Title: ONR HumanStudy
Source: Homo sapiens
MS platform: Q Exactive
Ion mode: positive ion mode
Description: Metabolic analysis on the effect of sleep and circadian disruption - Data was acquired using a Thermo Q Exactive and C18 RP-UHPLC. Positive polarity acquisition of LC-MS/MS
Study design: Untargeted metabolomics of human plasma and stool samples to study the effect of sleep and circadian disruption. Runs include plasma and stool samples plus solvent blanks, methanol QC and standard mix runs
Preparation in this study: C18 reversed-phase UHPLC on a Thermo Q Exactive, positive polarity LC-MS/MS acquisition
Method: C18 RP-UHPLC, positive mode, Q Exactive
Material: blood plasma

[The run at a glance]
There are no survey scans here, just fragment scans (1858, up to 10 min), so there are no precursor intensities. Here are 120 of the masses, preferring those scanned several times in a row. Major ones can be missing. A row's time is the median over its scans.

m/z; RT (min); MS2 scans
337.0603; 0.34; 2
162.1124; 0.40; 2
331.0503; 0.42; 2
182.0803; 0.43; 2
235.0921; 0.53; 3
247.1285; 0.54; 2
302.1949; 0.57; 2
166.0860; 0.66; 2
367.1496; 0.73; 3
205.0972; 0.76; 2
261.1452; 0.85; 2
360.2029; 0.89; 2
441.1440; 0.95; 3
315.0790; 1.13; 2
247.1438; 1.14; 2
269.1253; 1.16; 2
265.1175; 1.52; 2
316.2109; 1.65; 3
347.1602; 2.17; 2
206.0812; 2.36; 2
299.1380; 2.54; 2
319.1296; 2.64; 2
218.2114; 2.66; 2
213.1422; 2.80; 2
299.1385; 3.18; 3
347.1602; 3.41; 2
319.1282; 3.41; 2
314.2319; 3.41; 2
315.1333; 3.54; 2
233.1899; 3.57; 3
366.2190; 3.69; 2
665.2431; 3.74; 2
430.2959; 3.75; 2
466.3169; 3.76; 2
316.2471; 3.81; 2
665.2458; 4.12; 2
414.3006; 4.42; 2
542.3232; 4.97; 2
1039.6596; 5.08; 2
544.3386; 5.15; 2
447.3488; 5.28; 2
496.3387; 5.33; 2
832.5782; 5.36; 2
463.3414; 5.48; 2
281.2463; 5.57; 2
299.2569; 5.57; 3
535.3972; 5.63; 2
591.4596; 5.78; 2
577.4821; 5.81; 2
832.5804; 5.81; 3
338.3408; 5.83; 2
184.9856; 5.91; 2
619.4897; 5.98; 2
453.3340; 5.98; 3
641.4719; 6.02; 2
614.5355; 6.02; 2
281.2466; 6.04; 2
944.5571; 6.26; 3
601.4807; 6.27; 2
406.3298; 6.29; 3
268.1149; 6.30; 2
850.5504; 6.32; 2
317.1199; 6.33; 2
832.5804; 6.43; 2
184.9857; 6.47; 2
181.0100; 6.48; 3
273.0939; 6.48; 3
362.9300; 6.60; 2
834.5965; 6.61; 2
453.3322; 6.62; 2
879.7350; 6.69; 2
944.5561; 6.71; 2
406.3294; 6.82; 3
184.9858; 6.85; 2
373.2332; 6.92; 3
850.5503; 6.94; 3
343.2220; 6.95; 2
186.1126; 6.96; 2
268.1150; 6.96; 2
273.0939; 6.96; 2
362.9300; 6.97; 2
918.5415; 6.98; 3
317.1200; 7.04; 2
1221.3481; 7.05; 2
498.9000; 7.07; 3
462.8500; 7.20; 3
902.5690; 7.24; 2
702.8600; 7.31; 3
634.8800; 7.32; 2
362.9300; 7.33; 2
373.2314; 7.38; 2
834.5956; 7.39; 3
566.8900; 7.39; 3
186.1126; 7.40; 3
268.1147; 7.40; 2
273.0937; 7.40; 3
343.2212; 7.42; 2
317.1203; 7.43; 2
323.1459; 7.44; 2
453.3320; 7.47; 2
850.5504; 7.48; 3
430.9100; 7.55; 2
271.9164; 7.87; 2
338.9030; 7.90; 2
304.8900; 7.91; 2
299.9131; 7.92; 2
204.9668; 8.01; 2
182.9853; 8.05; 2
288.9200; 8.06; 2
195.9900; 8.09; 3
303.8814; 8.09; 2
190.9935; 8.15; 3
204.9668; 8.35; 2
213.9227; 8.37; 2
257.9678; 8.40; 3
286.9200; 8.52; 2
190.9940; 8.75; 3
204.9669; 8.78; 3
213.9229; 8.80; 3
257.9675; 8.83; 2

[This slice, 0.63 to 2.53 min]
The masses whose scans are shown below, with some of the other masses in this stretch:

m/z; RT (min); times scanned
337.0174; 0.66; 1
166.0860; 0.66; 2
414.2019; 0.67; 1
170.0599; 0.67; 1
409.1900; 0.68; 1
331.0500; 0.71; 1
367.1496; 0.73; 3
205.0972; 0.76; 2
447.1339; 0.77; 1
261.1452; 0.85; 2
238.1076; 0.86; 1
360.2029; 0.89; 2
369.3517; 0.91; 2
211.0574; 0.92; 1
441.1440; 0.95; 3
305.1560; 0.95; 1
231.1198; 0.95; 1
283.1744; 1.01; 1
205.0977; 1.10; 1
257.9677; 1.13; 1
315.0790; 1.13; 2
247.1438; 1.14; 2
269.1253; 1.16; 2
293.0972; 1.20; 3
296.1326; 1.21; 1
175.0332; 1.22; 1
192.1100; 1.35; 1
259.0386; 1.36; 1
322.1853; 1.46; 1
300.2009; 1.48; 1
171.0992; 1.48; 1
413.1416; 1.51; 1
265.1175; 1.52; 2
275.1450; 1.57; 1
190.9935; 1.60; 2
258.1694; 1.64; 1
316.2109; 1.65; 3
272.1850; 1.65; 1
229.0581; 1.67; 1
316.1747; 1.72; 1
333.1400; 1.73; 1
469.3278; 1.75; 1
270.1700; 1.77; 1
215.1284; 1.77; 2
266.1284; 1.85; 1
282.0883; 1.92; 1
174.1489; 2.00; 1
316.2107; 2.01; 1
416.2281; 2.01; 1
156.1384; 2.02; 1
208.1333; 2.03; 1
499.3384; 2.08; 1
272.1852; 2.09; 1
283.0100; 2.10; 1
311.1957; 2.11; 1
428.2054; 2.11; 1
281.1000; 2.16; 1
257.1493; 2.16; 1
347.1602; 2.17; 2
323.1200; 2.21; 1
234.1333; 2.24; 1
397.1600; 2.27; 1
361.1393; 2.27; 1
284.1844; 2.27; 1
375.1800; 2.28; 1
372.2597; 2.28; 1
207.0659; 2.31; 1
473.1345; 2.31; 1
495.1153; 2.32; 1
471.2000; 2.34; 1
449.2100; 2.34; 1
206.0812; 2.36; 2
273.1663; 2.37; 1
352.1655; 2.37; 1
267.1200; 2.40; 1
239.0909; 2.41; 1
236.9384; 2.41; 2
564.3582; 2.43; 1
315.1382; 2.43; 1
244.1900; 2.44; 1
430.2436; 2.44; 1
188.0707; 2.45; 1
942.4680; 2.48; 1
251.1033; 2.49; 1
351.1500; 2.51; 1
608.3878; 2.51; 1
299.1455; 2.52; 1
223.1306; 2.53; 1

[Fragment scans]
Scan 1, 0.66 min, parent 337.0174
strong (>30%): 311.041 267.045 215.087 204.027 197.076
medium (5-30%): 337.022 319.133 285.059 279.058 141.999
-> No annotation.

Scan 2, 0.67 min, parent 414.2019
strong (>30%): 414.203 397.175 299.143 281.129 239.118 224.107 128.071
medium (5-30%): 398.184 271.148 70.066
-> C18H34NNaO6P+ fits the precursor's mass; [M+Na]+ of C18H34NO6P. Structure not assigned.
Annotated peaks:
- 70.066 C4H8N+
- 128.071 C6H10NO2+
- 224.107 C15H14NO+
- 397.175 C18H31NaO6P+ (NH3 lost)
- 414.203 precursor

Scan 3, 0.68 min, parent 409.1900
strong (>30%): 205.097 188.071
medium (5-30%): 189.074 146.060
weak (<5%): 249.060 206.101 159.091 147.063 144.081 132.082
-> Composition C22H25N4O4+; not identified further. Class: Indoles and derivatives.
Annotated peaks:
- 146.060 C9H8NO+
- 188.071 C11H10NO2+
- 205.097 C11H13N2O2+

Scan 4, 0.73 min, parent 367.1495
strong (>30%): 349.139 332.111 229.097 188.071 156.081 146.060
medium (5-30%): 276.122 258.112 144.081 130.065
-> Formula C17H22N2O7, ion [M+H]+. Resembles 1-beta-D-Glucopyranosyl-L-tryptophan (NC(Cc1cn(C2OC(CO)C(O)C(O)C2O)c2ccccc12)C(=O)O) but not peak for peak; possibly an isomer.
Annotated peaks:
- 130.065 C9H8N+
- 144.081 C10H10N+
- 146.060 C9H8NO+
- 156.081 C11H10N+
- 188.071 C11H10NO2+
- 229.097 C13H13N2O2+
- 258.112 C15H16NO3+
- 276.122 C15H18NO4+ (C2H5NO3 lost)
- 332.111 C17H18NO6+ (H2O + NH3 lost)

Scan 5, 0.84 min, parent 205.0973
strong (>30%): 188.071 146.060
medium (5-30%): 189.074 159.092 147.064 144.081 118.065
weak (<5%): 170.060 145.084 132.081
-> Tryptophan, C11H12N2O2, [M+H]+, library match (level 2). SMILES O=C(O)C(N)Cc1c[nH]c2ccccc12 Could also be O=C(O)CNCc1c[nH]c2ccccc12. Class: Organoheterocyclic compounds / Indoles and derivatives.
Annotated peaks:
- 118.065 C8H8N+ (C3H5NO2 lost)
- 132.081 C9H10N+ (C2H3NO2 lost)
- 144.081 C10H10N+ (CH3NO2 lost)
- 146.060 C9H8NO+ (C2H5NO lost)
- 159.092 C10H11N2+ (CH2O2 lost)
- 170.060 C11H8NO+ (H2O + NH3 lost)
- 188.071 C11H10NO2+ (NH3 lost)

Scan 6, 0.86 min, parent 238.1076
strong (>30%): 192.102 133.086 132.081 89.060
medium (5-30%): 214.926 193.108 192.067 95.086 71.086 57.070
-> Ion C12H16NO4+, likely [M+H]+ of C12H15NO4; structure open. Class: Carboxylic acids and derivatives.
Annotated peaks:
- 57.070 C4H9+
- 71.086 C5H11+
- 89.060 C4H9O2+
- 95.086 C7H11+
- 132.081 C9H10N+
- 133.086 C6H13O3+
- 192.102 C11H14NO2+ (CH2O2 lost)

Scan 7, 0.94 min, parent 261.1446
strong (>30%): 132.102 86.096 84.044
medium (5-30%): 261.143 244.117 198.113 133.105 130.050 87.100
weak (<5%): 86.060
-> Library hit: gamma-Glutamylleucine; C11H20N2O5; [M+H]+; OC(=O)C(N)CCC(O)=NC(CC(C)C)C(=O)O. Isomers are not excluded.
Annotated peaks:
- 84.044 C4H6NO+
- 86.060 C4H8NO+
- 86.096 C5H12N+
- 130.050 C5H8NO3+
- 132.102 C6H14NO2+
- 198.113 C10H16NO3+ (CH5NO2 lost)
- 244.117 C11H18NO5+ (NH3 lost)
- 261.143 precursor

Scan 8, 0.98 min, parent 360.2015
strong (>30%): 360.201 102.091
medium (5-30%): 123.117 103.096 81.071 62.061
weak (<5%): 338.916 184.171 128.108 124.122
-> Ion C17H30NO7+, likely [M+H]+ of C17H29NO7; structure open.
Possible structures for C17H29NO7 [M+H]+ (probability):
- CC1(C)CC(OC(=O)CC(CC(=O)O)C(=O)O)CC(C)(C)N1CCO (in silico) 13%
- other 87%
Annotated peaks:
- 62.061 C2H8NO+
- 81.071 C6H9+
- 102.091 C5H12NO+
- 123.117 C9H15+
- 360.201 precursor

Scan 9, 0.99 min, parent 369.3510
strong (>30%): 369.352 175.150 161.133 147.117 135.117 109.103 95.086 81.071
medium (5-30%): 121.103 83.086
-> Composition C27H45+; not identified further.
Annotated peaks:
- 81.071 C6H9+
- 83.086 C6H11+
- 95.086 C7H11+
- 135.117 C10H15+
- 147.117 C11H15+
- 161.133 C12H17+
- 369.352 precursor

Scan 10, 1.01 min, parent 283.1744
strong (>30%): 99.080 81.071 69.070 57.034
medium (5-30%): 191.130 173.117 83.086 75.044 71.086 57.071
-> Ion C12H27O7+, likely [M+H]+ of C12H26O7; structure open. Class: Glycerolipids.
Possible structures for C12H26O7 [M+H]+ (probability):
- CCC(CO)(COCC(O)CO)COCC(O)CO 47%
- CCC(CO)(COC(CO)CO)COC(CO)CO (in silico) 4%
- other 49%
Annotated peaks:
- 57.034 C3H5O+
- 57.071 C4H9+
- 69.070 C5H9+
- 71.086 C5H11+
- 75.044 C3H7O2+
- 81.071 C6H9+
- 83.086 C6H11+
- 99.080 C6H11O+
- 173.117 C9H17O3+

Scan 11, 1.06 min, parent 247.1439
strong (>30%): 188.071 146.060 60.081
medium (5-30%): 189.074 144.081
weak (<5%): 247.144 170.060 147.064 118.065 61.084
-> [M+H]+, C14H18N2O2, C[N+](C)(C)C(Cc1c[nH]c2ccccc12)C(=O)[O-], Hypaphorine [level 2].
Annotated peaks:
- 60.081 C3H10N+ protonated trimethylamine
- 118.065 C8H8N+ (*c1c[nH]c2ccccc12)
- 144.081 C10H10N+
- 146.060 C9H8NO+
- 170.060 C11H8NO+
- 188.071 C11H10NO2+ (C3H9N lost)
- 247.144 precursor

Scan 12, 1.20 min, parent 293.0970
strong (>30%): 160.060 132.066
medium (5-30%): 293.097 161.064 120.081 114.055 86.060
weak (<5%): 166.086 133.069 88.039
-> C10H16N2O8, seen as [M+H]+. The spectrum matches EDTA, O=C(O)CN(CCN(CC(=O)O)CC(=O)O)CC(=O)O (MSI level 2). (Organic acids and derivatives > Carboxylic acids and derivatives).
Annotated peaks:
- 86.060 C4H8NO+
- 88.039 C3H6NO2+
- 114.055 C5H8NO2+
- 132.066 C5H10NO3+
- 160.060 C6H10NO4+ (*CCN(CC(=O)O)CC(=O)O)
- 293.097 precursor

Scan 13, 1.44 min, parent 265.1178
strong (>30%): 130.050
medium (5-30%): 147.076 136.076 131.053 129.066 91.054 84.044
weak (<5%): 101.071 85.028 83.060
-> Neutral formula C13H16N2O4 ([M+H]+); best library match Phenylacetylglutamine, SMILES NC(=O)CCC(NC(=O)Cc1ccccc1)C(=O)O.
Annotated peaks:
- 83.060 C4H7N2+
- 84.044 C4H6NO+
- 91.054 C7H7+ benzyl/tropylium
- 101.071 C4H9N2O+
- 129.066 C5H9N2O2+
- 130.050 C5H8NO3+ (*C(CCC(N)=O)C(=O)O)
- 136.076 C8H10NO+ (*NC(=O)Cc1ccccc1)
- 147.076 C5H11N2O3+ (*NC(CCC(N)=O)C(=O)O)

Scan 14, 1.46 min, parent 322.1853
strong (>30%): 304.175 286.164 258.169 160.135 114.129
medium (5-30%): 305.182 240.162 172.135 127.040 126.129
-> Ion C14H28NO7+, likely [M+H]+ of C14H27NO7; structure open. Class: Carboxylic acids and derivatives.
Possible structures for C14H27NO7 [M+H]+ (probability):
- CCCCCCC(NCC1(O)OCC(O)C(O)C1O)C(=O)O (in silico) 14%
- CCCCCCC(NCC(=O)C(O)C(O)C(O)CO)C(=O)O (in silico) 5%
- other 81%
Annotated peaks:
- 126.129 C8H16N+
- 127.040 C6H7O3+
- 258.169 C13H24NO4+ (CH2O2 + H2O lost)
- 286.164 C14H24NO5+ (2 H2O lost)
- 304.175 C14H26NO6+ (H2O lost)

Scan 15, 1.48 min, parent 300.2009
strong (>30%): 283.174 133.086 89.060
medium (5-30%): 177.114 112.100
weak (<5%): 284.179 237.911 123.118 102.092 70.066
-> [M+NH4]+ of C12H26O7: Hexaethylene glycol, OCCOCCOCCOCCOCCOCCO. Class: Organooxygen compounds.
Possible structures for C12H26O7 [M+NH4]+ (probability):
- Hexaethylene glycol, OCCOCCOCCOCCOCCOCCO 93%
- other 7%
Annotated peaks:
- 89.060 C4H9O2+ (*CCOCCO)
- 133.086 C6H13O3+ (*CCOCCOCCO)
- 283.174 C12H27O7+ (NH3 lost)

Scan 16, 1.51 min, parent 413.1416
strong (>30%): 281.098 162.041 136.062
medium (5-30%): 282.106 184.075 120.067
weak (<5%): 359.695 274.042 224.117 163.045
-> Level 2: N6-Threonylcarbamoyladenosine | C15H20N6O8 | [M+H]+ | C1(O)C(CO)OC(n2cnc3c(NC(=O)NC(C(=O)O)C(C)O)ncnc32)C1O. Compound class: Purine nucleosides.
Annotated peaks:
- 136.062 C5H6N5+ protonated adenine
- 162.041 C6H4N5O+

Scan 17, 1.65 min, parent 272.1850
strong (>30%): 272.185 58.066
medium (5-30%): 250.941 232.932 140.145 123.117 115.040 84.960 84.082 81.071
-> Ion C14H26NO4+, likely [M+H]+ of C14H25NO4; structure open. Class: Fatty Acyls.
Possible structures for C14H25NO4 [M+H]+ (probability):
- COC(=O)CCC(=O)OC1CC(C)(C)NC(C)(C)C1 25%
- CC1(C)CC(OC(=O)CCCC(=O)O)CC(C)(C)N1 23%
- CC(CC(=O)OC1CC(C)(C)NC(C)(C)C1)C(=O)O 4%
- other 48%
Annotated peaks:
- 58.066 C3H8N+
- 81.071 C6H9+
- 84.082 C5H10N+
- 123.117 C9H15+
- 272.185 precursor

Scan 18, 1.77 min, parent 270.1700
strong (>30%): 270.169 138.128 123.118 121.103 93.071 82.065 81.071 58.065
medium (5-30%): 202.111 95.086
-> Best ion formula, uncertain: C14H24NO4+.
Annotated peaks:
- 58.065 C3H8N+
- 81.071 C6H9+
- 82.065 C5H8N+
- 93.071 C7H9+
- 95.086 C7H11+
- 123.118 C9H15+
- 138.128 C9H16N+
- 270.169 precursor

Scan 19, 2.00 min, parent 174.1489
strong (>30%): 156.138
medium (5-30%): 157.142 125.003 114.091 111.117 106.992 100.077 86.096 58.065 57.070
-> Ion C9H20NO2+, likely [M+H]+ of C9H19NO2; structure open.
Annotated peaks:
- 57.070 C4H9+
- 58.065 C3H8N+
- 86.096 C5H12N+ (C4H8O2 lost)
- 100.077 C5H10NO+ (C4H10O lost)
- 111.117 C8H15+ (CH5NO2 lost)
- 114.091 C6H12NO+ (C3H8O lost)
- 156.138 C9H18NO+ (H2O lost)

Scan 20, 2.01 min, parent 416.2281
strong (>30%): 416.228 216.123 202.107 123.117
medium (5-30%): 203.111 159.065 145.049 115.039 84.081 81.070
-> Ion C20H34NO8+, likely [M+H]+ of C20H33NO8; structure open.
Annotated peaks:
- 81.070 C6H9+
- 84.081 C5H10N+
- 115.039 C5H7O3+
- 123.117 C9H15+
- 145.049 C6H9O4+
- 159.065 C7H11O4+
- 202.107 C9H16NO4+
- 216.123 C10H18NO4+
- 416.228 precursor

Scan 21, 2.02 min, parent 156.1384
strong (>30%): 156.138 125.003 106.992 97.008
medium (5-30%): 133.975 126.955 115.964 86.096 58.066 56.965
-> Comes out with scan 19, and together they fit one molecule, C9H19NO2, as [M+H]+ there and [M+H-H2O]+ here. That would make the ion C9H18NO+.

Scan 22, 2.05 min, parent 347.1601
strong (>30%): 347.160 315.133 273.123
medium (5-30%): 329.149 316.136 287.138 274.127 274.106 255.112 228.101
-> Composition C18H23N2O5+; not identified further.
Annotated peaks:
- 228.101 C14H14NO2+
- 255.112 C15H15N2O2+ (C3H8O3 lost)
- 273.123 C15H17N2O3+ (C3H6O2 lost)
- 274.106 C15H16NO4+ (C3H7NO lost)
- 287.138 C16H19N2O3+ (C2H4O2 lost)
- 315.133 C17H19N2O4+ (CH4O lost)
- 329.149 C18H21N2O4+ (H2O lost)
- 347.160 precursor

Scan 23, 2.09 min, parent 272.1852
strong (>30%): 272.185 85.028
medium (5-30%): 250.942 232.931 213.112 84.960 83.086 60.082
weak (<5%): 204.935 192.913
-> [M+H]+ of CAR 7:1, C14H25NO4 (rule-based lipid annotation). Double-bond position and branching are not determined.
Annotated peaks:
- 60.082 C3H10N+
- 83.086 C6H11+
- 85.028 C4H5O2+
- 213.112 C11H17O4+ (C3H9N lost)
- 272.185 precursor

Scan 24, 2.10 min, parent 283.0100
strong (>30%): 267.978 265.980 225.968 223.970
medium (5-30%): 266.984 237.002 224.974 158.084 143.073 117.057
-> Ion C11H12BrN2O2+, likely [M+H]+ of C11H11BrN2O2; structure open. Class: Indoles and derivatives.
Possible structures for C11H11BrN2O2 [M+H]+ (probability):
- 5-Bromo-tryptophan, NC(Cc1c[nH]c2ccc(Br)cc12)C(=O)O 22%
- 2-amino-3-(6-bromo-1H-indol-3-yl)propanoic acid, NC(Cc1c[nH]c2cc(Br)ccc12)C(=O)O 21%
- other 57%
Annotated peaks:
- 117.057 C8H7N+•
- 143.073 C10H9N+•
- 223.970 C9H7BrNO+ (C2H5NO lost)
- 237.002 C10H10BrN2+ (CH2O2 lost)
- 265.980 C11H9BrNO2+ (NH3 lost)

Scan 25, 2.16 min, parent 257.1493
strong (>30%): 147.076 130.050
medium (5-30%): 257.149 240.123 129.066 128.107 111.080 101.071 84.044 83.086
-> Ion C12H21N2O4+, likely [M+H]+ of C12H20N2O4; structure open.
Possible structures for C12H20N2O4 [M+H]+ (probability):
- N(2)-[(2E)-3-methylhex-2-enoyl]-glutamine, CCCC(C)=CC(=O)NC(CCC(N)=O)C(=O)O 17%
- 5-amino-2-(hept-2-enoylamino)-5-oxopentanoic acid, CCCCC=CC(=O)NC(CCC(N)=O)C(=O)O (in silico) 6%
- other 77%
Annotated peaks:
- 83.086 C6H11+
- 84.044 C4H6NO+
- 101.071 C4H9N2O+
- 111.080 C7H11O+
- 128.107 C7H14NO+
- 129.066 C5H9N2O2+
- 130.050 C5H8NO3+
- 147.076 C5H11N2O3+
- 240.123 C12H18NO4+ (NH3 lost)
- 257.149 precursor

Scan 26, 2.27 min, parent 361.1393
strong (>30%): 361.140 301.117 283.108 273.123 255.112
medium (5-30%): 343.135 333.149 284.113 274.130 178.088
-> Ion C18H21N2O6+, likely [M+H]+ of C18H20N2O6; structure open.
Possible structures for C18H20N2O6 [M+H]+ (probability):
- CC1=C(CCC(=O)O)C(=Cc2[nH]c(C=O)c(C)c2CCC(=O)O)NC1=O (in silico) 9%
- Cc1c(-c2[nH]c(C=O)c(CCC(=O)O)c2C)[nH]c(C=O)c1CCC(=O)O (in silico) 3%
- Cc1c(C=O)[nH]c(-c2[nH]c(C=O)c(C)c2CCC(=O)O)c1CCC(=O)O (in silico) 3%
- other 85%
Annotated peaks:
- 255.112 C15H15N2O2+
- 273.123 C15H17N2O3+ (C3H4O3 lost)
- 283.108 C16H15N2O3+ (C2H6O3 lost)
- 301.117 C16H17N2O4+ (C2H4O2 lost)
- 361.140 precursor

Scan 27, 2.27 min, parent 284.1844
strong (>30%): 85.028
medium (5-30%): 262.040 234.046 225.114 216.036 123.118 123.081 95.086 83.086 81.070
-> acylcarnitine; CAR 8:2; C15H25NO4; [M+H]+. Double-bond position and branching are not determined.
Annotated peaks:
- 81.070 C6H9+
- 83.086 C6H11+
- 85.028 C4H5O2+
- 95.086 C7H11+
- 123.081 C8H11O+
- 123.118 C9H15+

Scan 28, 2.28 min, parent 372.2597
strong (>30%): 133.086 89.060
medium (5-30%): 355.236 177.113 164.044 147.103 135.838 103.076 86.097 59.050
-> Ion C16H38NO8+, likely [M+NH4]+ of C16H34O8; structure open. Class: Organooxygen compounds.
Possible structures for C16H34O8 [M+NH4]+ (probability):
- COCCOCCOCCOCCOCCOCCOCCOC 8%
- CC(O)COC(C)COCCOCCOCCOCCOCCO (in silico) 6%
- OCCCOCCOCCOCCOCCOCCOCCCO 4%
- other 82%
Annotated peaks:
- 59.050 C3H7O+
- 89.060 C4H9O2+
- 103.076 C5H11O2+
- 133.086 C6H13O3+

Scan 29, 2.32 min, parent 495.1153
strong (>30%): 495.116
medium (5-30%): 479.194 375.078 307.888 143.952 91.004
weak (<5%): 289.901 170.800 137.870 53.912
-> Composition C18H24N4NaO9S+; not identified further. Another ion of the same compound would help confirm this.

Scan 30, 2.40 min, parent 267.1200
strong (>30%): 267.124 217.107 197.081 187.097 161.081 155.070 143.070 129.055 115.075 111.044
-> Best ion formula, uncertain: C12H20NaO5+. Another ion of the same compound would help confirm this.
Annotated peaks:
- 111.044 C6H7O2+
- 115.075 C6H11O2+
- 129.055 C6H9O3+
- 143.070 C7H11O3+
- 155.070 C8H11O3+
- 161.081 C7H13O4+
- 187.097 C9H15O4+ (C3H5NaO lost)
- 197.081 C10H13O4+
- 217.107 C10H17O5+ (C2H3Na lost)

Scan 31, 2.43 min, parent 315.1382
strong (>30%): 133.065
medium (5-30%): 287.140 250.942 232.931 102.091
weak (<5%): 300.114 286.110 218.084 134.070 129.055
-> Formula candidates: C14H23N2O4S+, score 0.17.

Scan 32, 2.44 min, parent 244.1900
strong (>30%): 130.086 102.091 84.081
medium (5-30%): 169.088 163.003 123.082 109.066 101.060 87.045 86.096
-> Ion C13H26NO3+, likely [M+H]+ of C13H25NO3; structure open. Class: Carboxylic acids and derivatives.
Annotated peaks:
- 84.081 C5H10N+
- 86.096 C5H12N+
- 87.045 C4H7O2+
- 101.060 C5H9O2+
- 102.091 C5H12NO+
- 109.066 C7H9O+
- 130.086 C6H12NO2+

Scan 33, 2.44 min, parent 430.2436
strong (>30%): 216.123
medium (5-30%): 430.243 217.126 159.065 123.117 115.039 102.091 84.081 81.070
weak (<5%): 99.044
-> Likely COC(=O)CCC(=O)OCCN1C(C)(C)CC(OC(=O)CCC(=O)OC)CC1(C)C (C21H35NO8, [M+H]+). Class: Carboxylic acids and derivatives.
Possible structures for C21H35NO8 [M+H]+ (probability):
- COC(=O)CCC(=O)OCCN1C(C)(C)CC(OC(=O)CCC(=O)OC)CC1(C)C 78%
- other 22%
Annotated peaks:
- 81.070 C6H9+
- 84.081 C5H10N+ tetrahydropyridinium (piperidine type)
- 99.044 C5H7O2+
- 102.091 C5H12NO+
- 115.039 C5H7O3+ (*C(=O)CCC(=O)OC)
- 123.117 C9H15+
- 159.065 C7H11O4+ (*CCOC(=O)CCC(=O)OC)
- 216.123 C10H18NO4+
- 430.243 precursor

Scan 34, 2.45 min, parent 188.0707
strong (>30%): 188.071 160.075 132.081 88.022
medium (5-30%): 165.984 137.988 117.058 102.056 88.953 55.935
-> Composition C11H10NO2+; not identified further.

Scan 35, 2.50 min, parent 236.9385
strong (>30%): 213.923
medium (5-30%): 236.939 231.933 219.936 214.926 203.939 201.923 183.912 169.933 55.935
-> Likely inorganic or metal-containing ion.

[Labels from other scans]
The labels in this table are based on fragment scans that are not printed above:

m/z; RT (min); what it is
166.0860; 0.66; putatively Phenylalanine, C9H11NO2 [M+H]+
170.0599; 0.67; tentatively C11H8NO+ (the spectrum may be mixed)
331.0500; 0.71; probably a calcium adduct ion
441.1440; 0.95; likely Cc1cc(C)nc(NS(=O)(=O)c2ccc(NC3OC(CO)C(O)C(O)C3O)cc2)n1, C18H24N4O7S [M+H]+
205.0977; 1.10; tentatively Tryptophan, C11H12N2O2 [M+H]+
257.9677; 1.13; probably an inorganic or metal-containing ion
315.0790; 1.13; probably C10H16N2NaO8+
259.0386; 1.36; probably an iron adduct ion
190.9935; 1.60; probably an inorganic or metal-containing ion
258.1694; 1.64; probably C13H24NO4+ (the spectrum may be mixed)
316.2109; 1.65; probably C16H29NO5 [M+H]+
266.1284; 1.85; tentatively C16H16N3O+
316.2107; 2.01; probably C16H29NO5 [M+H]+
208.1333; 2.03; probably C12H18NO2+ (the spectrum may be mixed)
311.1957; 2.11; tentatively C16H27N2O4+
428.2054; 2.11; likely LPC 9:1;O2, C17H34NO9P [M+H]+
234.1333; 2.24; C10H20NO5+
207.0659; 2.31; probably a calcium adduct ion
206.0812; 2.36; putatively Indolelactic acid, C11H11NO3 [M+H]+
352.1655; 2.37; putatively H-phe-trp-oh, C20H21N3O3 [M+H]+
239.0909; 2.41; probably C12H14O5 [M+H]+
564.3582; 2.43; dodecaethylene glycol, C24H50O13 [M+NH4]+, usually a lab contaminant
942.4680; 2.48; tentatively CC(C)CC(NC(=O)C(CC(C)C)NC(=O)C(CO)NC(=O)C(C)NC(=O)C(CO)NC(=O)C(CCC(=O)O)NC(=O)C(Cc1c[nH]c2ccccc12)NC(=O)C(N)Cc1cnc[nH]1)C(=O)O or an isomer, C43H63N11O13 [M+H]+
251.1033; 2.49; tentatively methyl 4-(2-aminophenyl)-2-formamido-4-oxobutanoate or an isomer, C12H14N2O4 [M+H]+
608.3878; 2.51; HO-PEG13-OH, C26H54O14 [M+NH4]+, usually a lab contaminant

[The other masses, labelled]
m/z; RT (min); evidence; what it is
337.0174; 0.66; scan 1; not assigned
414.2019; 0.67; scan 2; probably C18H34NO6P [M+Na]+
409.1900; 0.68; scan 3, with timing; probably [2M+H]+ of the molecule that gives 205.0972 (putatively Tryptophan or an isomer)
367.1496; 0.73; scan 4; tentatively 1-beta-D-Glucopyranosyl-L-tryptophan or an isomer, C17H22N2O7 [M+H]+
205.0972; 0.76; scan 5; putatively Tryptophan or an isomer, C11H12N2O2 [M+H]+
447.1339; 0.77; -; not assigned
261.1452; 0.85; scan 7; putatively gamma-Glutamylleucine or an isomer, C11H20N2O5 [M+H]+
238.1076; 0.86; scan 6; probably C12H15NO4 [M+H]+
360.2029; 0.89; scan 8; probably C17H29NO7 [M+H]+
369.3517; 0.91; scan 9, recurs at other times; C27H45+ (perhaps background, or a peak's tail)
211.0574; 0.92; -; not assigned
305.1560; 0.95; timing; probably [M+Na]+ of the molecule that gives 283.1744 (C12H26O7)
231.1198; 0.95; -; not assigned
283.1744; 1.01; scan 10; probably C12H26O7 [M+H]+
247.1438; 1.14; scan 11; putatively Hypaphorine, C14H18N2O2 [M+H]+
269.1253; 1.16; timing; probably [M+Na]+ of the molecule that gives 247.1438 (putatively Hypaphorine)
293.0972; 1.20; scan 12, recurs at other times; putatively EDTA, C10H16N2O8 [M+H]+, usually a lab contaminant (perhaps background, or a peak's tail)
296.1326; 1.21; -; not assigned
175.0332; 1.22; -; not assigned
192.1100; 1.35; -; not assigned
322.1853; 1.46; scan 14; probably C14H27NO7 [M+H]+
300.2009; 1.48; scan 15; Hexaethylene glycol, C12H26O7 [M+NH4]+, usually a lab contaminant
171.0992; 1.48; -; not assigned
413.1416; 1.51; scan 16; putatively N6-Threonylcarbamoyladenosine, C15H20N6O8 [M+H]+
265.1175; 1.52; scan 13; putatively Phenylacetylglutamine, C13H16N2O4 [M+H]+
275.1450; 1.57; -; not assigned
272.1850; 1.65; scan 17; probably C14H25NO4 [M+H]+
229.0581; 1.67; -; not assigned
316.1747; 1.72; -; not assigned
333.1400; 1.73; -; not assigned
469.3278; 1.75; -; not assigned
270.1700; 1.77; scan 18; tentatively C14H24NO4+
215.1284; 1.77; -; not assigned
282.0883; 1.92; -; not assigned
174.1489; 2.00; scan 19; probably C9H19NO2 [M+H]+
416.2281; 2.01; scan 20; probably C20H33NO8 [M+H]+
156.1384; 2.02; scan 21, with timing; probably [M+H-H2O]+ of the molecule that gives 174.1489 (C9H19NO2)
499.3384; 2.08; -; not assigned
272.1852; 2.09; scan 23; CAR 7:1, C14H25NO4 [M+H]+
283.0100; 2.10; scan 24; probably C11H11BrN2O2 [M+H]+
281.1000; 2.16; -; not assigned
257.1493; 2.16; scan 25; probably C12H20N2O4 [M+H]+
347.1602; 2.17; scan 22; C18H23N2O5+
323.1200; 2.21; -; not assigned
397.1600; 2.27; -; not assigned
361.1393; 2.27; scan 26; probably C18H20N2O6 [M+H]+
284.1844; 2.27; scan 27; CAR 8:2, C15H25NO4 [M+H]+
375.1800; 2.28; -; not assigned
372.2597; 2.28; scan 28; probably C16H34O8 [M+NH4]+
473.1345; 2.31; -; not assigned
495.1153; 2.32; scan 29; probably C18H24N4NaO9S+
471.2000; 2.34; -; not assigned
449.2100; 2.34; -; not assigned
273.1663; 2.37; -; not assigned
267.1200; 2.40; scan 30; tentatively C12H20NaO5+
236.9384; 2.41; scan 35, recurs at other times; probably an inorganic or metal-containing ion (perhaps background, or a peak's tail)
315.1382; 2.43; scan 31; not assigned
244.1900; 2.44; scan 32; probably C13H25NO3 [M+H]+
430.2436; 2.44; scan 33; likely COC(=O)CCC(=O)OCCN1C(C)(C)CC(OC(=O)CCC(=O)OC)CC1(C)C, C21H35NO8 [M+H]+, usually a lab contaminant
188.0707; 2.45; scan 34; probably C11H10NO2+
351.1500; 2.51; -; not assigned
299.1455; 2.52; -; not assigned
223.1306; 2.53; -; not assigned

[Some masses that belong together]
- At 0.76 min, 2 masses probably come from one molecule, putatively Tryptophan or an isomer (C11H12N2O2): 205.0972 [M+H]+ and 409.1900 [2M+H]+.
- At 1.01 min, 2 masses probably come from one molecule, C12H26O7: 283.1744 [M+H]+ and 305.1560 [M+Na]+.
- At 1.14 min, 2 masses probably come from one molecule, putatively Hypaphorine (C14H18N2O2): 247.1438 [M+H]+ and 269.1253 [M+Na]+.
- At 2.00 min, 2 masses probably come from one molecule, C9H19NO2: 174.1489 [M+H]+ and 156.1384 [M+H-H2O]+.